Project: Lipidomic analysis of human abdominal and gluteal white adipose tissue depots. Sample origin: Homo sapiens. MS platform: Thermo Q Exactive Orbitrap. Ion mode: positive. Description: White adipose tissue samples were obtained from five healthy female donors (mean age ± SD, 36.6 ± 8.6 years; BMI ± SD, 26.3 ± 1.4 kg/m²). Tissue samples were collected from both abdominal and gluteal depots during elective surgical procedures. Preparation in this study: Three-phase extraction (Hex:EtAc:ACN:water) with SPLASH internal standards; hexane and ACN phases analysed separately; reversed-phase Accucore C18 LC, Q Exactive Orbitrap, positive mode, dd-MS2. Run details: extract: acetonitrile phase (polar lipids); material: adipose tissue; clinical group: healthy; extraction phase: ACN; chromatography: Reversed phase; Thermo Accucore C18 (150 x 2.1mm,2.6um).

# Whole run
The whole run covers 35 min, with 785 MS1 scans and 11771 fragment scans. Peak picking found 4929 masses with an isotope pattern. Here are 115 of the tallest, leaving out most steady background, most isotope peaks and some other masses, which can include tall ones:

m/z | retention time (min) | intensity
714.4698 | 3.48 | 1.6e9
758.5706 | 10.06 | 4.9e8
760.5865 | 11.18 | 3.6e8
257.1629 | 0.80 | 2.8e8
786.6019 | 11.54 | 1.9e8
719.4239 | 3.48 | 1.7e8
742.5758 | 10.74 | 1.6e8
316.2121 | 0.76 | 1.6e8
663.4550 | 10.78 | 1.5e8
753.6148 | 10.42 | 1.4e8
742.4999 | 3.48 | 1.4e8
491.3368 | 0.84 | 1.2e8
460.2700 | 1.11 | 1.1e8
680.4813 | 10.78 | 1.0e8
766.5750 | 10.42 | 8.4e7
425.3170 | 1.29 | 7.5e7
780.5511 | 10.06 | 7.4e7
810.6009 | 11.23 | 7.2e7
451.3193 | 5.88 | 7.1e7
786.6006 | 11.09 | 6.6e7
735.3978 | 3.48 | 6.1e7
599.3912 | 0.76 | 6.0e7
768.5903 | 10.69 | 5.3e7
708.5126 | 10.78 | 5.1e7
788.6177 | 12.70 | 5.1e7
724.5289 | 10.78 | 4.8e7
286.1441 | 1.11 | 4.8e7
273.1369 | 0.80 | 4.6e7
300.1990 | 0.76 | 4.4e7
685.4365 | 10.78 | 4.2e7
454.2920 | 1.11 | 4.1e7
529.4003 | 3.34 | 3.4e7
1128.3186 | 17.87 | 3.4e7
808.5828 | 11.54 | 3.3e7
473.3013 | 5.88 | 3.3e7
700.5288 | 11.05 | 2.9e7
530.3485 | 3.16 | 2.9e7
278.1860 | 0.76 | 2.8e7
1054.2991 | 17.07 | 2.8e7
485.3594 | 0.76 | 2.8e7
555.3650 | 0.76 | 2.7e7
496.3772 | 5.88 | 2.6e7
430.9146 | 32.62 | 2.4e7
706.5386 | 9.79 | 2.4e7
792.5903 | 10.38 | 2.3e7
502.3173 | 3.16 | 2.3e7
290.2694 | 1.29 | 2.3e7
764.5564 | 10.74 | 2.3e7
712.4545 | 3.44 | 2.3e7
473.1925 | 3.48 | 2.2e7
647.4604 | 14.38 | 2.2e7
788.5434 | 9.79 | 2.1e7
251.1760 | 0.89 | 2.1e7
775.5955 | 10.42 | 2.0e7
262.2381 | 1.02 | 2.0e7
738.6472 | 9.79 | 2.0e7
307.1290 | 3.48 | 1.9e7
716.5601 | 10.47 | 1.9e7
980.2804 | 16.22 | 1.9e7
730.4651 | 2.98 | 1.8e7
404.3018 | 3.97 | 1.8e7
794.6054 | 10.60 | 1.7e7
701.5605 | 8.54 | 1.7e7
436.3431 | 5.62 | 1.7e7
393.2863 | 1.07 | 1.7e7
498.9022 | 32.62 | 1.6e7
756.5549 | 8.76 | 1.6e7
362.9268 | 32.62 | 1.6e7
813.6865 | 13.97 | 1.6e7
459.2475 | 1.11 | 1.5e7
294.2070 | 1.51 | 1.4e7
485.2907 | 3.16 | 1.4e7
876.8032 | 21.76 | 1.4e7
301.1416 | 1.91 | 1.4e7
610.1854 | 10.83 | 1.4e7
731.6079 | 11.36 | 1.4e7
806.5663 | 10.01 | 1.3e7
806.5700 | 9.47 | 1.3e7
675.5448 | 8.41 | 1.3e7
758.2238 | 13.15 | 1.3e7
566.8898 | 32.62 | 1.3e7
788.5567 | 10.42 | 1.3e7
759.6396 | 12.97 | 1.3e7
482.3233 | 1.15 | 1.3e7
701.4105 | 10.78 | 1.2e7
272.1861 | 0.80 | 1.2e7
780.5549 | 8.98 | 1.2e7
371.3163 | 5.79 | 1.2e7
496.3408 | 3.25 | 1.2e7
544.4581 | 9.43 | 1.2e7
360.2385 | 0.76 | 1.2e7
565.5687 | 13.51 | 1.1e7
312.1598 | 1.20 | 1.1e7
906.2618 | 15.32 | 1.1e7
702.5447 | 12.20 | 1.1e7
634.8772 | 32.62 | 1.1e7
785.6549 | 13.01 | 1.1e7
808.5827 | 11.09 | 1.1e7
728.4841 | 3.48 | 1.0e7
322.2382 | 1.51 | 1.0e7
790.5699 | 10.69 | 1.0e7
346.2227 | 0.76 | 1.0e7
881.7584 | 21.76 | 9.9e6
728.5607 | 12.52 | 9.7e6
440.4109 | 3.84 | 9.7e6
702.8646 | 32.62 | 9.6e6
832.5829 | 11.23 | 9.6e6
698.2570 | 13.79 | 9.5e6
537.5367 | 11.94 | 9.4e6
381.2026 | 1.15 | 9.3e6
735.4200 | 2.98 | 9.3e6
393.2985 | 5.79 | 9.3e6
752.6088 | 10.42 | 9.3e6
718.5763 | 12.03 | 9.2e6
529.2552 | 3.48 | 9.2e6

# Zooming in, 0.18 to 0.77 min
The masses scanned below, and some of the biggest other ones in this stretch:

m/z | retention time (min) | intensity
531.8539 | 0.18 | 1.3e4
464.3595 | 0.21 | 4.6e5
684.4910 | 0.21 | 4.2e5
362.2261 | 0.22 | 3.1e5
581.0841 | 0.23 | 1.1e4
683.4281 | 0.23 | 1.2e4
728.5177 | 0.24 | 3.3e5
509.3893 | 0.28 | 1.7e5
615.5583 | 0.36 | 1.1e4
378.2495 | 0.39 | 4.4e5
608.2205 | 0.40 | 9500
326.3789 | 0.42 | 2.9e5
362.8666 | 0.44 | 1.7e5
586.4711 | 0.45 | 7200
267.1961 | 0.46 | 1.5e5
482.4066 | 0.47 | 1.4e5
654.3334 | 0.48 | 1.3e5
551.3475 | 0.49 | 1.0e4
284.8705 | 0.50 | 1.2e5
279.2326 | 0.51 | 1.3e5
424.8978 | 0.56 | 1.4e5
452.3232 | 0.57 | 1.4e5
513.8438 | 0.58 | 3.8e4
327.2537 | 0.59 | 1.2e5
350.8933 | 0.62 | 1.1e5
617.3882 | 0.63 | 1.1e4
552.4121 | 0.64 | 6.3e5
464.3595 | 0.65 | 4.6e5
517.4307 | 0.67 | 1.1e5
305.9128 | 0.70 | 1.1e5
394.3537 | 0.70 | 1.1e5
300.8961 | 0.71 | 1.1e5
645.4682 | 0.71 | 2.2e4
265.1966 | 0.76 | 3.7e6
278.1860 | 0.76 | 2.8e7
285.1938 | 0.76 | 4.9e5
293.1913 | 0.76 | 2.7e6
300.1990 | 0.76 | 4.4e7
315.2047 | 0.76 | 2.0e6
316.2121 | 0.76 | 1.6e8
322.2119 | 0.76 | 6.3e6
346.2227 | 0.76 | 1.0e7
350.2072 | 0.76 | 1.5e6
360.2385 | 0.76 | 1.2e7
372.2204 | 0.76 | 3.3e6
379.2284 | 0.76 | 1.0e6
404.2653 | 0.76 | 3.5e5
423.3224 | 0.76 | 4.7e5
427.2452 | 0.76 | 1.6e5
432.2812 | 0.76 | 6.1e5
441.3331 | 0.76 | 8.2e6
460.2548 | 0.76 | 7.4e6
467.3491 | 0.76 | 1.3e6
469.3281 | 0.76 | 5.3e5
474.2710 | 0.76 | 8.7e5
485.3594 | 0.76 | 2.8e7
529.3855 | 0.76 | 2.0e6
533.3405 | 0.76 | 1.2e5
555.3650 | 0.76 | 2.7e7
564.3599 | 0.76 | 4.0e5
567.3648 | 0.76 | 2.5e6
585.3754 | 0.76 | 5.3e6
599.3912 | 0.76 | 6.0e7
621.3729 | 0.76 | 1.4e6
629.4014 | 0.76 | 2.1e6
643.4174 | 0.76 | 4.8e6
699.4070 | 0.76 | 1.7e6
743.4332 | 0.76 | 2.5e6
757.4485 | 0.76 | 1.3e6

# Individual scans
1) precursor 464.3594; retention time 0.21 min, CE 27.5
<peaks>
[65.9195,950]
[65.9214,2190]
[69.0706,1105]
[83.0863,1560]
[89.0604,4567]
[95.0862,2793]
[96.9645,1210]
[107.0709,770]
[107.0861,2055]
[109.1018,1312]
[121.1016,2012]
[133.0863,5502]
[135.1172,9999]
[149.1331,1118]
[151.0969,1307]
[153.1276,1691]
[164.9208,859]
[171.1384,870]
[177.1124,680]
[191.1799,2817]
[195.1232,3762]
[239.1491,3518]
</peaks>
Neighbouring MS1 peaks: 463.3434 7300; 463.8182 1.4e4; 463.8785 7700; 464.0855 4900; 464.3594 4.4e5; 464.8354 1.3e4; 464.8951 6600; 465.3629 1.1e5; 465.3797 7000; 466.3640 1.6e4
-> Ion formula probably C24H50NO7+. This spectrum alone may not be enough to confirm it.
Peak assignments: 69.0706 = C5H9+ | 83.0863 = C6H11+ | 95.0862 = C7H11+ | 107.0709 = C4H11O3+ | 107.0861 = C8H11+ | 109.1018 = C8H13+ | 121.1016 = C9H13+ | 135.1172 = C10H15+ | 149.1331 = C11H17+ | 151.0969 = C6H15O4+ | 153.1276 = C10H17O+ | 171.1384 = C10H19O2+ | 191.1799 = C14H23+ | 195.1232 = C8H19O5+ | 239.1491 = C10H23O6+
Structure candidates for C24H46O7 [M+NH4]+, most likely first: Tetraethylene glycol di(2-ethylhexanoate), CCCCC(CC)C(=O)OCCOCCOCCOCCOC(=O)C(CC)CCCC 0.48 | 2-[2-[2-(2-octanoyloxyethoxy)ethoxy]ethoxy]ethyl octanoate, CCCCCCCC(=O)OCCOCCOCCOCCOC(=O)CCCCCCC 0.03 | none of these 0.49

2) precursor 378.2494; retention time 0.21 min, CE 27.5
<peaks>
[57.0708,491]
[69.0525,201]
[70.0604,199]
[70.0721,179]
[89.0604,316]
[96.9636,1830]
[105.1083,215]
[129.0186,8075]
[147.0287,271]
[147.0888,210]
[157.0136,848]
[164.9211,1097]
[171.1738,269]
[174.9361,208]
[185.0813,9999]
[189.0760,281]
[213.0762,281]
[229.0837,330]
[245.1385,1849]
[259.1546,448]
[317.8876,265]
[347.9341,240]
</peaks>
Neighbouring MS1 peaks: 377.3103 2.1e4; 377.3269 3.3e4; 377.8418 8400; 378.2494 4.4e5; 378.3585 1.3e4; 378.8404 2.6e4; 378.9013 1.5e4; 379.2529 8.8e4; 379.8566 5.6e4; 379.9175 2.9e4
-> [M+NH4]+ of C18H32O7, probably Tributyl citrate, CCCCOC(=O)CC(O)(CC(=O)OCCCC)C(=O)OCCCC. Likely class: Carboxylic acids and derivatives.
Peak assignments: 57.0708 = C4H9+ from *CCCC | 129.0186 = C5H5O4+ | 157.0136 = C6H5O5+ | 185.0813 = C9H13O4+ | 245.1385 = C12H21O5+ from *C(O)(CC(=O)OCCCC)C(=O)OCCCC | 259.1546 = C13H23O5+ (C5H13NO2 lost)
Structure candidates for C18H32O7 [M+NH4]+, most likely first: Tributyl citrate, CCCCOC(=O)CC(O)(CC(=O)OCCCC)C(=O)OCCCC 0.73 | tris(2-methylpropyl) 2-hydroxypropane-1,2,3-tricarboxylate, CC(C)COC(=O)CC(O)(CC(=O)OCC(C)C)C(=O)OCC(C)C 0.05 | dibutyl 2-(1-butylperoxyethenyl)-2-hydroxybutanedioate, C=C(OOCCCC)C(O)(CC(=O)OCCCC)C(=O)OCCCC 0.03 | none of these 0.19

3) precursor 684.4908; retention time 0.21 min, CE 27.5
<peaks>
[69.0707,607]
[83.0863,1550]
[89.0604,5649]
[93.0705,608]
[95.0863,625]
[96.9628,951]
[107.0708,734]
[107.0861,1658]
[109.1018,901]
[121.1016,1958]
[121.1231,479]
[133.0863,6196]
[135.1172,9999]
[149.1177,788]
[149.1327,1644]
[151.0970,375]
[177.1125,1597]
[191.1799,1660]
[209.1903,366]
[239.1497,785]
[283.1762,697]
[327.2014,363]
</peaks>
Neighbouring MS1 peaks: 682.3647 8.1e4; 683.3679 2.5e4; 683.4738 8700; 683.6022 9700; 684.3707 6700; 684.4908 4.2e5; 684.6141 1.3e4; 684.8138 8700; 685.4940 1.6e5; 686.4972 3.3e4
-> Ion formula probably C34H70NO12+.
Peak assignments: 69.0707 = C5H9+ | 83.0863 = C6H11+ | 89.0604 = C4H9O2+ | 93.0705 = C7H9+ | 95.0863 = C7H11+ | 107.0708 = C4H11O3+ | 107.0861 = C8H11+ | 109.1018 = C8H13+ | 121.1016 = C9H13+ | 133.0863 = C6H13O3+ | 135.1172 = C10H15+ | 149.1177 = C7H17O3+ | 149.1327 = C11H17+ | 177.1125 = C8H17O4+ | 191.1799 = C14H23+ | 239.1497 = C10H23O6+ | 283.1762 = C12H27O7+
Structure candidates for C34H66O12 [M+NH4]+, most likely first: CC(C)CC(C)(C#CC(C)(CC(C)C)OCCOCCOCCOCCOCCO)OCCOCCOCCOCCOCCO 0.35 | none of these 0.65

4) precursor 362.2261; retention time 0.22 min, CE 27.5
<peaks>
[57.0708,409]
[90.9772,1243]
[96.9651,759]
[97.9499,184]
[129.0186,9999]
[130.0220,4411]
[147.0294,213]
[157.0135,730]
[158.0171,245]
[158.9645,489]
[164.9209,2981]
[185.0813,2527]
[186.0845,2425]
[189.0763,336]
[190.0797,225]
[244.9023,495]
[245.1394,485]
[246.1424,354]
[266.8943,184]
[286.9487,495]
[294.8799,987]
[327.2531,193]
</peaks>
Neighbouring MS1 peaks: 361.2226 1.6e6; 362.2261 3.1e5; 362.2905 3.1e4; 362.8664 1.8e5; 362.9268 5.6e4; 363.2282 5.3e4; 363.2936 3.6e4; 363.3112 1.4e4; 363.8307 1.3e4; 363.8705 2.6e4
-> [M+H]+ of C18H32O7, probably Tributyl citrate, CCCCOC(=O)CC(O)(CC(=O)OCCCC)C(=O)OCCCC. Likely class: Carboxylic acids and derivatives. The selected precursor is its M+1 isotope peak.

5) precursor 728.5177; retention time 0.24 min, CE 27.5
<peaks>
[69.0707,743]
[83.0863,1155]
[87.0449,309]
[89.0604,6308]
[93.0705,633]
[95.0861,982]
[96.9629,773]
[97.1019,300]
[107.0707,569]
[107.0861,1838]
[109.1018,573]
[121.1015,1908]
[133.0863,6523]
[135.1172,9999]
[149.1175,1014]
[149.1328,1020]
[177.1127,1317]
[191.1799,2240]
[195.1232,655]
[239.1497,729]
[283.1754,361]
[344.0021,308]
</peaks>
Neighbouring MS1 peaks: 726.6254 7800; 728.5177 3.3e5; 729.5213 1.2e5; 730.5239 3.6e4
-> Ion formula probably C36H74NO13+. This spectrum alone may not be enough to confirm it.
Peak assignments: 69.0707 = C5H9+ | 83.0863 = C6H11+ | 89.0604 = C4H9O2+ | 93.0705 = C7H9+ | 95.0861 = C7H11+ | 107.0707 = C4H11O3+ | 107.0861 = C8H11+ | 109.1018 = C8H13+ | 121.1015 = C9H13+ | 133.0863 = C6H13O3+ | 135.1172 = C10H15+ | 149.1175 = C7H17O3+ | 149.1328 = C11H17+ | 177.1127 = C8H17O4+ | 191.1799 = C14H23+ | 195.1232 = C8H19O5+ | 239.1497 = C10H23O6+
Structure candidates for C36H70O13 [M+NH4]+, most likely first: CCCCCCCCCC(=O)OCCOCCOCCOCCOCCOCCOCCOCCOCCOCCOC(=O)CCCCC 0.12 | CCCCC(CC)C(=O)OCCOCCOCCOCCOCCOCCOCCOCCOCCOCCOC(=O)C(CC)CCCC 0.08 | CCCCCCCC(=O)OCCOCCOCCOCCOCCOCCOCCOCCOCCOCCOC(=O)C(CC)CCCC 0.04 | none of these 0.76

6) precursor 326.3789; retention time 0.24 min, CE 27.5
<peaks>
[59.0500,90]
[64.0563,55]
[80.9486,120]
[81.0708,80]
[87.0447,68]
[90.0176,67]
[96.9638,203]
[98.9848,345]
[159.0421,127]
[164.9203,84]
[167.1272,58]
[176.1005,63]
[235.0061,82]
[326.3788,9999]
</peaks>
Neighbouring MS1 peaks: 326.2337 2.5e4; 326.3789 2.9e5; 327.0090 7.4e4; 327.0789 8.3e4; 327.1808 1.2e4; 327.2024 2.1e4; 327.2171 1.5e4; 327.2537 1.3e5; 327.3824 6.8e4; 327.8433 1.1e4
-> Ion formula probably C22H48N+. A better scan would help confirm this.

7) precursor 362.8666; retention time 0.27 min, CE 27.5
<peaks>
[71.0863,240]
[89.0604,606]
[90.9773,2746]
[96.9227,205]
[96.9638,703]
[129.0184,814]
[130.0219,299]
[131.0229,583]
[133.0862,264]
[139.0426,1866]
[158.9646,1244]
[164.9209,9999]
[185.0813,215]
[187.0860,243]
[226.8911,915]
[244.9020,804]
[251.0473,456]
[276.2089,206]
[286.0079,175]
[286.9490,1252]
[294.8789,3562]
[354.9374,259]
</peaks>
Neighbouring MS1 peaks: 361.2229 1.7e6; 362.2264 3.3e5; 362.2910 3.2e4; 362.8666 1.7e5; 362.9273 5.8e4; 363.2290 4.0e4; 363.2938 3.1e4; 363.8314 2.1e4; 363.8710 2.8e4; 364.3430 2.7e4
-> Reads as inorganic or metal-containing ion. The spectrum may be mixed.

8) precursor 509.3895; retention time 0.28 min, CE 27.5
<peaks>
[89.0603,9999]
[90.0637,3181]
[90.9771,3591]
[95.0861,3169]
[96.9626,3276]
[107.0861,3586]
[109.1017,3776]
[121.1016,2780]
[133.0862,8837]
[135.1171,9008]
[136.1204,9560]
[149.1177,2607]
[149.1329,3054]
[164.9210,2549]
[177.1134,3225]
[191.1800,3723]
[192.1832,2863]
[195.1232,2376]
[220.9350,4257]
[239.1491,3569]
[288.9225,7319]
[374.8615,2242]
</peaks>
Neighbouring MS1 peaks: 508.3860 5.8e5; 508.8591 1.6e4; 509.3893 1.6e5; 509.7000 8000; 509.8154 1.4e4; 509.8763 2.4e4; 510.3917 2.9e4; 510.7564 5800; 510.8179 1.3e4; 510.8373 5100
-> Likely formula C26H50O8 ([M+NH4]+, ion C26H54NO8+). The selected precursor is its M+1 isotope peak.

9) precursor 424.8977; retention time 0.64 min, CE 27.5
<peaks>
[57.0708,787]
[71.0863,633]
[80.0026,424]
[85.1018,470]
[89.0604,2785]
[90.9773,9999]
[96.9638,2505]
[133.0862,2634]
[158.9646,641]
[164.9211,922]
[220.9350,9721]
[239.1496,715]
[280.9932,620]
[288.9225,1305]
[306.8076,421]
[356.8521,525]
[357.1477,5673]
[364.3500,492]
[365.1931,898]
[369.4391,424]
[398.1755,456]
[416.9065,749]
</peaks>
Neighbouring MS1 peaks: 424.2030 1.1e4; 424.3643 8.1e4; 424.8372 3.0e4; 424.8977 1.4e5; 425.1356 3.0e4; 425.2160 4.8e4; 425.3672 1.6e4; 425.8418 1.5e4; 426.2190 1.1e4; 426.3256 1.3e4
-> Fragments with one fitting formula: 133.0862 C6H13O3+, 89.0604 C4H9O2+, 71.0863 C5H11+. The spectrum may be mixed.

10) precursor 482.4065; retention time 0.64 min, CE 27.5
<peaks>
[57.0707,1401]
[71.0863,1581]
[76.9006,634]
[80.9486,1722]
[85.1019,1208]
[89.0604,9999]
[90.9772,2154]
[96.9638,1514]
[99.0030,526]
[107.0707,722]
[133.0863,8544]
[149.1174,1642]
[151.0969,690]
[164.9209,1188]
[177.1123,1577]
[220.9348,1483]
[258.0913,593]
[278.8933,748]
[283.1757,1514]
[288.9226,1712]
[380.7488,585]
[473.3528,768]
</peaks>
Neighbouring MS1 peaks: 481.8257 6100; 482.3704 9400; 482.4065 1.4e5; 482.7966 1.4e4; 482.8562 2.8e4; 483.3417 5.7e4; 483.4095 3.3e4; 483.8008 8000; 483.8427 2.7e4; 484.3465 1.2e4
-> Likely formula C25H52O7 ([M+NH4]+, ion C25H56NO7+). A better scan would help confirm this.
Peak assignments: 57.0707 = C4H9+ | 71.0863 = C5H11+ | 85.1019 = C6H13+ | 107.0707 = C4H11O3+ | 149.1174 = C7H17O3+ | 151.0969 = C6H15O4+ | 283.1757 = C12H27O7+ (C13H29N lost)
Structure candidates for C25H52O7 [M+NH4]+, most likely first: CCCCCCCCCCCCCOCCOCCOCCOCCOCCOCCO 0.22 | CCCCCCCCCCCC(C)OCCOCCOCCOCCOCCOCCO (in silico) 0.06 | none of these 0.72

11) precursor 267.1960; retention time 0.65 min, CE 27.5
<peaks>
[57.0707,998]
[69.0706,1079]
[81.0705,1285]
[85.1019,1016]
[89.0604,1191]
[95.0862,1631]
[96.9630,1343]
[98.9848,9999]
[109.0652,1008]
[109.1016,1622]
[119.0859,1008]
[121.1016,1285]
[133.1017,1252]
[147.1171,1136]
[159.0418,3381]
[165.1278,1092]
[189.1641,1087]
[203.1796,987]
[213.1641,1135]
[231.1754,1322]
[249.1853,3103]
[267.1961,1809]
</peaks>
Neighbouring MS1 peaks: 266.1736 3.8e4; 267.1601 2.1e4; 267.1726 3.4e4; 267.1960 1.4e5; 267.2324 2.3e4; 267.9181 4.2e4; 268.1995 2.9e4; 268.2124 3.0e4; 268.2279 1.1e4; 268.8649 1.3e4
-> The ion is C16H27O3+.
Peak assignments: 57.0707 = C4H9+ | 69.0706 = C5H9+ (C11H18O3 lost) | 81.0705 = C6H9+ (C10H18O3 lost) | 85.1019 = C6H13+ (C10H14O3 lost) | 95.0862 = C7H11+ (C9H16O3 lost) | 109.0652 = C7H9O+ (C9H18O2 lost) | 109.1016 = C8H13+ (C8H14O3 lost) | 119.0859 = C9H11+ (C7H16O3 lost) | 121.1016 = C9H13+ (C7H14O3 lost) | 133.1017 = C10H13+ (C6H14O3 lost) | 147.1171 = C11H15+ (C5H12O3 lost) | 165.1278 = C11H17O+ (C5H10O2 lost) | 189.1641 = C14H21+ (C2H6O3 lost) | 203.1796 = C15H23+ (CH2O2 + H2O lost) | 213.1641 = C16H21+ (3 H2O lost) | 231.1754 = C16H23O+ (2 H2O lost) | 249.1853 = C16H25O2+ (H2O lost) | 267.1961 = C16H27O3+ (precursor)

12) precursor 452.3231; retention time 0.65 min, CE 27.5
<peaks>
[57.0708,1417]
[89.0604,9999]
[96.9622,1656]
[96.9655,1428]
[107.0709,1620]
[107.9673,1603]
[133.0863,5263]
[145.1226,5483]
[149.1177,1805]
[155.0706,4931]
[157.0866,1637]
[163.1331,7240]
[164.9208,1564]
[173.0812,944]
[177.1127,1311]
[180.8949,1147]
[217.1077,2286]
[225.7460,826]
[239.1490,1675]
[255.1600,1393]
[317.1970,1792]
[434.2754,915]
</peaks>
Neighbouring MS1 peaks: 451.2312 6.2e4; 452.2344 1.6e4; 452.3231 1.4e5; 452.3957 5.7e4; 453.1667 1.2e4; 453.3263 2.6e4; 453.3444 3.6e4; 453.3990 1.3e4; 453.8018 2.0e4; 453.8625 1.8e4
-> Tentatively Bis[2-(2-butoxyethoxy)ethyl] hexandioate, CCCCOCCOCCOC(=O)CCCCC(=O)OCCOCCOCCCC (C22H42O8, [M+NH4]+).
Peak assignments: 57.0708 = C4H9+ | 89.0604 = C4H9O2+ | 107.0709 = C4H11O3+ | 133.0863 = C6H13O3+ | 145.1226 = C8H17O2+ | 149.1177 = C7H17O3+ | 155.0706 = C8H11O3+ | 157.0866 = C8H13O3+ | 163.1331 = C8H19O3+ | 173.0812 = C8H13O4+ | 177.1127 = C8H17O4+ | 217.1077 = C10H17O5+ | 239.1490 = C10H23O6+
Structure candidates for C22H42O8 [M+NH4]+, most likely first: Bis[2-(2-butoxyethoxy)ethyl] hexandioate, CCCCOCCOCCOC(=O)CCCCC(=O)OCCOCCOCCCC 0.70 | none of these 0.30

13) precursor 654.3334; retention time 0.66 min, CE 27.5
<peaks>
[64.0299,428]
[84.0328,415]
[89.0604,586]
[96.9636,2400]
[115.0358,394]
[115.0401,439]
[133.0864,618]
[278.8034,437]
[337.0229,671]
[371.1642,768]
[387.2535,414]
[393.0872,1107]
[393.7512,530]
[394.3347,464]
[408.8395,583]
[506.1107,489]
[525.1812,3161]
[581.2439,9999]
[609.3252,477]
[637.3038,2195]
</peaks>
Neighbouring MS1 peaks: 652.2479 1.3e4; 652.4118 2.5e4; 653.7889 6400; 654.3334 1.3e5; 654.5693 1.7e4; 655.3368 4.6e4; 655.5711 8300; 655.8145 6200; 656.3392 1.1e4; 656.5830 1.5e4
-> Ion formula probably C33H54NO8P2+. This spectrum alone may not be enough to confirm it.
Peak assignments: 115.0401 = C5H7O3+ | 387.2535 = C24H35O4+ | 393.0872 = C15H23O8P2+ | 525.1812 = C25H35O8P2+ (C8H19N lost) | 581.2439 = C29H43O8P2+ (C4H11N lost)
Structure candidates for C33H50O8P2 [M+NH4]+, most likely first: CC(C)(C)c1ccc(OP2(=O)OCC3(CO2)COP(=O)(Oc2ccc(C(C)(C)C)cc2C(C)(C)C)OC3)c(C(C)(C)C)c1 0.34 | none of these 0.66

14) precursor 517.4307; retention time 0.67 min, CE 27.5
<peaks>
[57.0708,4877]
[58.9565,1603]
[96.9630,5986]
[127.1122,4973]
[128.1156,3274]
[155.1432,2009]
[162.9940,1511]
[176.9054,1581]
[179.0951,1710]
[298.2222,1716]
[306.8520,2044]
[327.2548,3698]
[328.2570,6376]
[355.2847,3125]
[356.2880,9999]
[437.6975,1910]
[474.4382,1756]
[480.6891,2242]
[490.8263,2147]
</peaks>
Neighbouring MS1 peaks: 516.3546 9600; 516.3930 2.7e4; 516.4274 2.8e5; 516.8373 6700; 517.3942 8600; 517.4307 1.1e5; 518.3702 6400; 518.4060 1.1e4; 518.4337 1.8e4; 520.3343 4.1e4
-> The ion is C29H58NO6+. The selected precursor is its M+1 isotope peak.

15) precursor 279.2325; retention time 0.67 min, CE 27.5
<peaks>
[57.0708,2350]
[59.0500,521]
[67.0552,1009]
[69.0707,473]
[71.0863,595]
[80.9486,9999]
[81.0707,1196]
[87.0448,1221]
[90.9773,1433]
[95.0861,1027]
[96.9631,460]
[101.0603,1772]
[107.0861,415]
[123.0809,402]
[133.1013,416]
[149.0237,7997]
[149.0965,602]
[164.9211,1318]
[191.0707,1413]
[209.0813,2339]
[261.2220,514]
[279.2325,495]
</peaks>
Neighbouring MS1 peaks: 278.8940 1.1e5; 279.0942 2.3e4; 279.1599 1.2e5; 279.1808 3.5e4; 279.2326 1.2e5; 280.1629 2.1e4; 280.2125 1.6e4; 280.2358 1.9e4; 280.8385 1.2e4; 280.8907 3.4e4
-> Ion formula probably C18H31O2+. A better scan would help confirm this. Some main peaks are unassigned, so the spectrum may be mixed. The spectrum may be mixed.

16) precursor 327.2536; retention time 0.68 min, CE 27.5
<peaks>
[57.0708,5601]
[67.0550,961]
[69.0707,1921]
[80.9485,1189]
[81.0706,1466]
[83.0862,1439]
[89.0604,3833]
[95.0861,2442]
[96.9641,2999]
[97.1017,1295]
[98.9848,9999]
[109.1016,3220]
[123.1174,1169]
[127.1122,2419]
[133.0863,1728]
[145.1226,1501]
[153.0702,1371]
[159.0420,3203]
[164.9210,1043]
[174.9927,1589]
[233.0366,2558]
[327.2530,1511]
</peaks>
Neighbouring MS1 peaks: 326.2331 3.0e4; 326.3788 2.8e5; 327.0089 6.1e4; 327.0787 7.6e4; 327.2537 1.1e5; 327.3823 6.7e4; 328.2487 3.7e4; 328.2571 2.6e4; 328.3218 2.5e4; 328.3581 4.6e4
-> Ion formula probably C19H35O4+. Possibly formed in the source. The spectrum may be mixed.
Peak assignments: 57.0708 = C4H9+ | 67.0550 = C5H7+ | 69.0707 = C5H9+ | 81.0706 = C6H9+ | 83.0862 = C6H11+ | 95.0861 = C7H11+ | 97.1017 = C7H13+ | 109.1016 = C8H13+ | 123.1174 = C9H15+ | 127.1122 = C8H15O+ | 145.1226 = C8H17O2+ (C11H18O2 lost) | 327.2530 = C19H35O4+ (precursor)

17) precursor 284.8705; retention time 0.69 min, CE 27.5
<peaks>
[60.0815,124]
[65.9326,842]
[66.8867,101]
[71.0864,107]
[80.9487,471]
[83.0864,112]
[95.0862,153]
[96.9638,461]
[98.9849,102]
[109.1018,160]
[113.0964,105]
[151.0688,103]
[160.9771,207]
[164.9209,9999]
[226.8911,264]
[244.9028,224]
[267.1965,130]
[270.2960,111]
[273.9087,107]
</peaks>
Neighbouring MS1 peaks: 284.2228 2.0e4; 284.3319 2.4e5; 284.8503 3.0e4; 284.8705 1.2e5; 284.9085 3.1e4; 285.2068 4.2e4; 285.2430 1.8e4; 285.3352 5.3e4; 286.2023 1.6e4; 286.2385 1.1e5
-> Reads as inorganic or metal-containing ion. The spectrum may be mixed.

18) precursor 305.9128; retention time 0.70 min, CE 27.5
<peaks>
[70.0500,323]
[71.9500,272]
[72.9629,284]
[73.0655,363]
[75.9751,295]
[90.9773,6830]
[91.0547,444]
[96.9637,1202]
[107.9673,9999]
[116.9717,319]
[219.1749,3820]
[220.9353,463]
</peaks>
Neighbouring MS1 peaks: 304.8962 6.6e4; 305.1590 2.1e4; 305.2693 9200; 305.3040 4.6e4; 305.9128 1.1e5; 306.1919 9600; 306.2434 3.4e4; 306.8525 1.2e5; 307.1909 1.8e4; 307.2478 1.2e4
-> Reads as inorganic or metal-containing ion.

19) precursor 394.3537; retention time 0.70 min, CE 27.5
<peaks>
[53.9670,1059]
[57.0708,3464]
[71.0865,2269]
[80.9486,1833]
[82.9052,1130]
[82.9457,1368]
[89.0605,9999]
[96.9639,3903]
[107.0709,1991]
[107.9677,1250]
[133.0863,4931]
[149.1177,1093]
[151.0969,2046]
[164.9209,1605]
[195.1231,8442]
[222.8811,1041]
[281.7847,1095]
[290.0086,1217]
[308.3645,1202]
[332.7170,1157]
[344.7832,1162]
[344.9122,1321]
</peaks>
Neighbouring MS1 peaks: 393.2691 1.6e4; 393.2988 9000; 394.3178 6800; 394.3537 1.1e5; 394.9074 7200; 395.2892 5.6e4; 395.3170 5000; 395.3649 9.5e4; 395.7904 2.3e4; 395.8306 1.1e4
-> Ion formula probably C21H48NO5+.
Peak assignments: 57.0708 = C4H9+ | 71.0865 = C5H11+ | 107.0709 = C4H11O3+ | 149.1177 = C7H17O3+ | 151.0969 = C6H15O4+ | 195.1231 = C8H19O5+ (C13H29N lost)
Structure candidates for C21H44O5 [M+NH4]+, most likely first: 2-[2-[2-(2-tridecoxyethoxy)ethoxy]ethoxy]ethanol, CCCCCCCCCCCCCOCCOCCOCCOCCO 0.34 | none of these 0.66

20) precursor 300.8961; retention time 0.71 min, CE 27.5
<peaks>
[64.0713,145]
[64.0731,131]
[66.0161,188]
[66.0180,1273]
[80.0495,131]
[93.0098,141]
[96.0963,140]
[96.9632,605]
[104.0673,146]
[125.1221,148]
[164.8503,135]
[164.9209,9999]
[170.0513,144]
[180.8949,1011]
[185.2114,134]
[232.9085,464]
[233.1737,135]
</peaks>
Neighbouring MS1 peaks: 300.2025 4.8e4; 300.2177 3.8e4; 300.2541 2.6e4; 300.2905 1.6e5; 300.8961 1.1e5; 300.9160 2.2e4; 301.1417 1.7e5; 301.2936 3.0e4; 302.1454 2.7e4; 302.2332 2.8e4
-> Reads as inorganic or metal-containing ion. The spectrum may be mixed.

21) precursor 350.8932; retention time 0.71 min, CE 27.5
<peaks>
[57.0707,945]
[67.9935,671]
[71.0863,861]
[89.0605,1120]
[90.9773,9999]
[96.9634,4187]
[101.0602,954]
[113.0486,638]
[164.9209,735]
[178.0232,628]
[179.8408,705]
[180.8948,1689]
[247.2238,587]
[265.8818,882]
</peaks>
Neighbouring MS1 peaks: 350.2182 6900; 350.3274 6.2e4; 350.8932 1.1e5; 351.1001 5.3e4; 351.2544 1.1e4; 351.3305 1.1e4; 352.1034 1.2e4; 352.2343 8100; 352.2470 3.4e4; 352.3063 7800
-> Reads as inorganic or metal-containing ion.

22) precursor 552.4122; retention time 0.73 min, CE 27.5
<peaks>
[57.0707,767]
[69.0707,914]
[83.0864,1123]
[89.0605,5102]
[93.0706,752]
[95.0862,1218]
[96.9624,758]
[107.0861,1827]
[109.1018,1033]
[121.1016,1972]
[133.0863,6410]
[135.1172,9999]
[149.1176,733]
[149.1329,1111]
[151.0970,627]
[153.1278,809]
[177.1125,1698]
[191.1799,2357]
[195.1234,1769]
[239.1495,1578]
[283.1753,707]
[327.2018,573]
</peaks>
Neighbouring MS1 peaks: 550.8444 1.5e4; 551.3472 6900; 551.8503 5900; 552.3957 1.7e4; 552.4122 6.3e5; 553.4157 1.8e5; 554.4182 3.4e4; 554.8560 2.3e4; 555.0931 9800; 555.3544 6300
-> Ion formula probably C28H58NO9+.
Peak assignments: 57.0707 = C4H9+ | 69.0707 = C5H9+ | 83.0864 = C6H11+ | 89.0605 = C4H9O2+ | 93.0706 = C7H9+ | 95.0862 = C7H11+ | 107.0861 = C8H11+ | 109.1018 = C8H13+ | 121.1016 = C9H13+ | 133.0863 = C6H13O3+ | 135.1172 = C10H15+ | 149.1176 = C7H17O3+ | 149.1329 = C11H17+ | 151.0970 = C6H15O4+ | 153.1278 = C10H17O+ | 177.1125 = C8H17O4+ | 191.1799 = C14H23+ | 195.1234 = C8H19O5+ | 239.1495 = C10H23O6+ | 283.1753 = C12H27O7+ | 327.2018 = C14H31O8+

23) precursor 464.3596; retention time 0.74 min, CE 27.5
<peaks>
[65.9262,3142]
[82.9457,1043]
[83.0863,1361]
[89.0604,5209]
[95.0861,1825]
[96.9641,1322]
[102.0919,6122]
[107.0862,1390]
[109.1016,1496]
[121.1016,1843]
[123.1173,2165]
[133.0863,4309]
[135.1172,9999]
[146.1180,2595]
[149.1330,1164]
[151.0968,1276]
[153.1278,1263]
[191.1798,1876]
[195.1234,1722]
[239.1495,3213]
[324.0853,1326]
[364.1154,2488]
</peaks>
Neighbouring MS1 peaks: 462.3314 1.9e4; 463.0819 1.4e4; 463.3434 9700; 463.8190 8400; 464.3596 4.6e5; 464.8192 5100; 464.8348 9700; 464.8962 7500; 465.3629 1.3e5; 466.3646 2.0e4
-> Ion formula probably C24H50NO7+. This spectrum alone may not be enough to confirm it.
Peak assignments: 83.0863 = C6H11+ | 95.0861 = C7H11+ | 107.0862 = C8H11+ | 109.1016 = C8H13+ | 121.1016 = C9H13+ | 123.1173 = C9H15+ | 135.1172 = C10H15+ | 149.1330 = C11H17+ | 151.0968 = C6H15O4+ | 153.1278 = C10H17O+ | 191.1798 = C14H23+ | 195.1234 = C8H19O5+ | 239.1495 = C10H23O6+

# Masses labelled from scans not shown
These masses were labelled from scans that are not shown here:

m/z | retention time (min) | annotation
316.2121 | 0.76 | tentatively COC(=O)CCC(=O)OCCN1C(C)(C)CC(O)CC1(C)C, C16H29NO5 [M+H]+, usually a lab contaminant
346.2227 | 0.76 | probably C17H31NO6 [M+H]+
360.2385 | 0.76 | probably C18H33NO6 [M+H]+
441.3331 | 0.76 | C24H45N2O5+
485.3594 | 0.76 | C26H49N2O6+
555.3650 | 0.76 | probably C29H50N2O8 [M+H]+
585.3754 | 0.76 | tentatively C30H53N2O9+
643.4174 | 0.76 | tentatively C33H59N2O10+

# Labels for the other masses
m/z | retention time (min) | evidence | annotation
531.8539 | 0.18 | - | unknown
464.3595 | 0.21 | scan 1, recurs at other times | tentatively C24H50NO7+ (perhaps background, or a peak's tail)
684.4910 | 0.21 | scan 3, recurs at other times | tentatively C34H70NO12+ (perhaps background, or a peak's tail)
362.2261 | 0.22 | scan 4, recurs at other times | perhaps an isotope peak of C18H33O7+ (perhaps background, or a peak's tail)
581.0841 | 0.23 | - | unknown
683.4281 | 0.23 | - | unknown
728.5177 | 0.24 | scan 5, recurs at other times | tentatively C36H74NO13+ (perhaps background, or a peak's tail)
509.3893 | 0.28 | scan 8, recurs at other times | perhaps an isotope peak of C26H54NO8+ (perhaps background, or a peak's tail)
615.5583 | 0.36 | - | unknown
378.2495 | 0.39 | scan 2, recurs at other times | likely Tributyl citrate, C18H32O7 [M+NH4]+, usually a lab contaminant (perhaps background, or a peak's tail)
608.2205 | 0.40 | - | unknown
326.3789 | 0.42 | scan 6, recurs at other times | tentatively C22H48N+ (perhaps background, or a peak's tail)
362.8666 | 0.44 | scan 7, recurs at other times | probably an inorganic or metal-containing ion (perhaps background, or a peak's tail)
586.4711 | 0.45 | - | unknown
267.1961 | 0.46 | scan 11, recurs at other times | C16H27O3+ (perhaps background, or a peak's tail)
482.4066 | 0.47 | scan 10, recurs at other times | probably C25H52O7 [M+NH4]+ (perhaps background, or a peak's tail)
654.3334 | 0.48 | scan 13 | tentatively C33H54NO8P2+
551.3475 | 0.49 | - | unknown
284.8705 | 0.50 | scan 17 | probably an inorganic or metal-containing ion
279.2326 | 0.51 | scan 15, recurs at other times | tentatively C18H31O2+ (the spectrum may be mixed) (perhaps background, or a peak's tail)
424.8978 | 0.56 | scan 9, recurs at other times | unknown (perhaps background, or a peak's tail)
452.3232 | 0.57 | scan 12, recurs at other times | tentatively Bis[2-(2-butoxyethoxy)ethyl] hexandioate, C22H42O8 [M+NH4]+, usually a lab contaminant (perhaps background, or a peak's tail)
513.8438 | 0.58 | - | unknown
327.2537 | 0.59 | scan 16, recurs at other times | tentatively C19H35O4+ (the spectrum may be mixed) (perhaps background, or a peak's tail)
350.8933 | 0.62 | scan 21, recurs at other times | probably an inorganic or metal-containing ion (perhaps background, or a peak's tail)
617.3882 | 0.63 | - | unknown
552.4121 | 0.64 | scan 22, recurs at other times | tentatively C28H58NO9+ (perhaps background, or a peak's tail)
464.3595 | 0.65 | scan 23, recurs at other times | tentatively C24H50NO7+ (perhaps background, or a peak's tail)
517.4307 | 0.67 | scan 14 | perhaps an isotope peak of C29H58NO6+
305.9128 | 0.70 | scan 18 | probably an inorganic or metal-containing ion
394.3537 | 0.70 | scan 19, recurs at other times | tentatively C21H48NO5+ (perhaps background, or a peak's tail)
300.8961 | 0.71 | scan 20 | probably an inorganic or metal-containing ion
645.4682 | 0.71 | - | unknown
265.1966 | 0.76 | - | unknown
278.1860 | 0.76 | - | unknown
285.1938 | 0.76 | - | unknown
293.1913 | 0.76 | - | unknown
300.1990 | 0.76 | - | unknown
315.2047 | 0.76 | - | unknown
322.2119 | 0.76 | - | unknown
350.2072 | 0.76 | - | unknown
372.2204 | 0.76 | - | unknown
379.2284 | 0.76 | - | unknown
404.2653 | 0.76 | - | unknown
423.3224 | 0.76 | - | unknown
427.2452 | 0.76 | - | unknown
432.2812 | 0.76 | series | probably a PEG-type polymer or detergent, one of a series 44.026 Da apart in neutral mass
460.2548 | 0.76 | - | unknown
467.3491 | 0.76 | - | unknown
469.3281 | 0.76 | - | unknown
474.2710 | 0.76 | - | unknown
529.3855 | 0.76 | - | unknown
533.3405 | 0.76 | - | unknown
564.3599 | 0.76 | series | probably a PEG-type polymer or detergent, one of a series 44.026 Da apart in neutral mass
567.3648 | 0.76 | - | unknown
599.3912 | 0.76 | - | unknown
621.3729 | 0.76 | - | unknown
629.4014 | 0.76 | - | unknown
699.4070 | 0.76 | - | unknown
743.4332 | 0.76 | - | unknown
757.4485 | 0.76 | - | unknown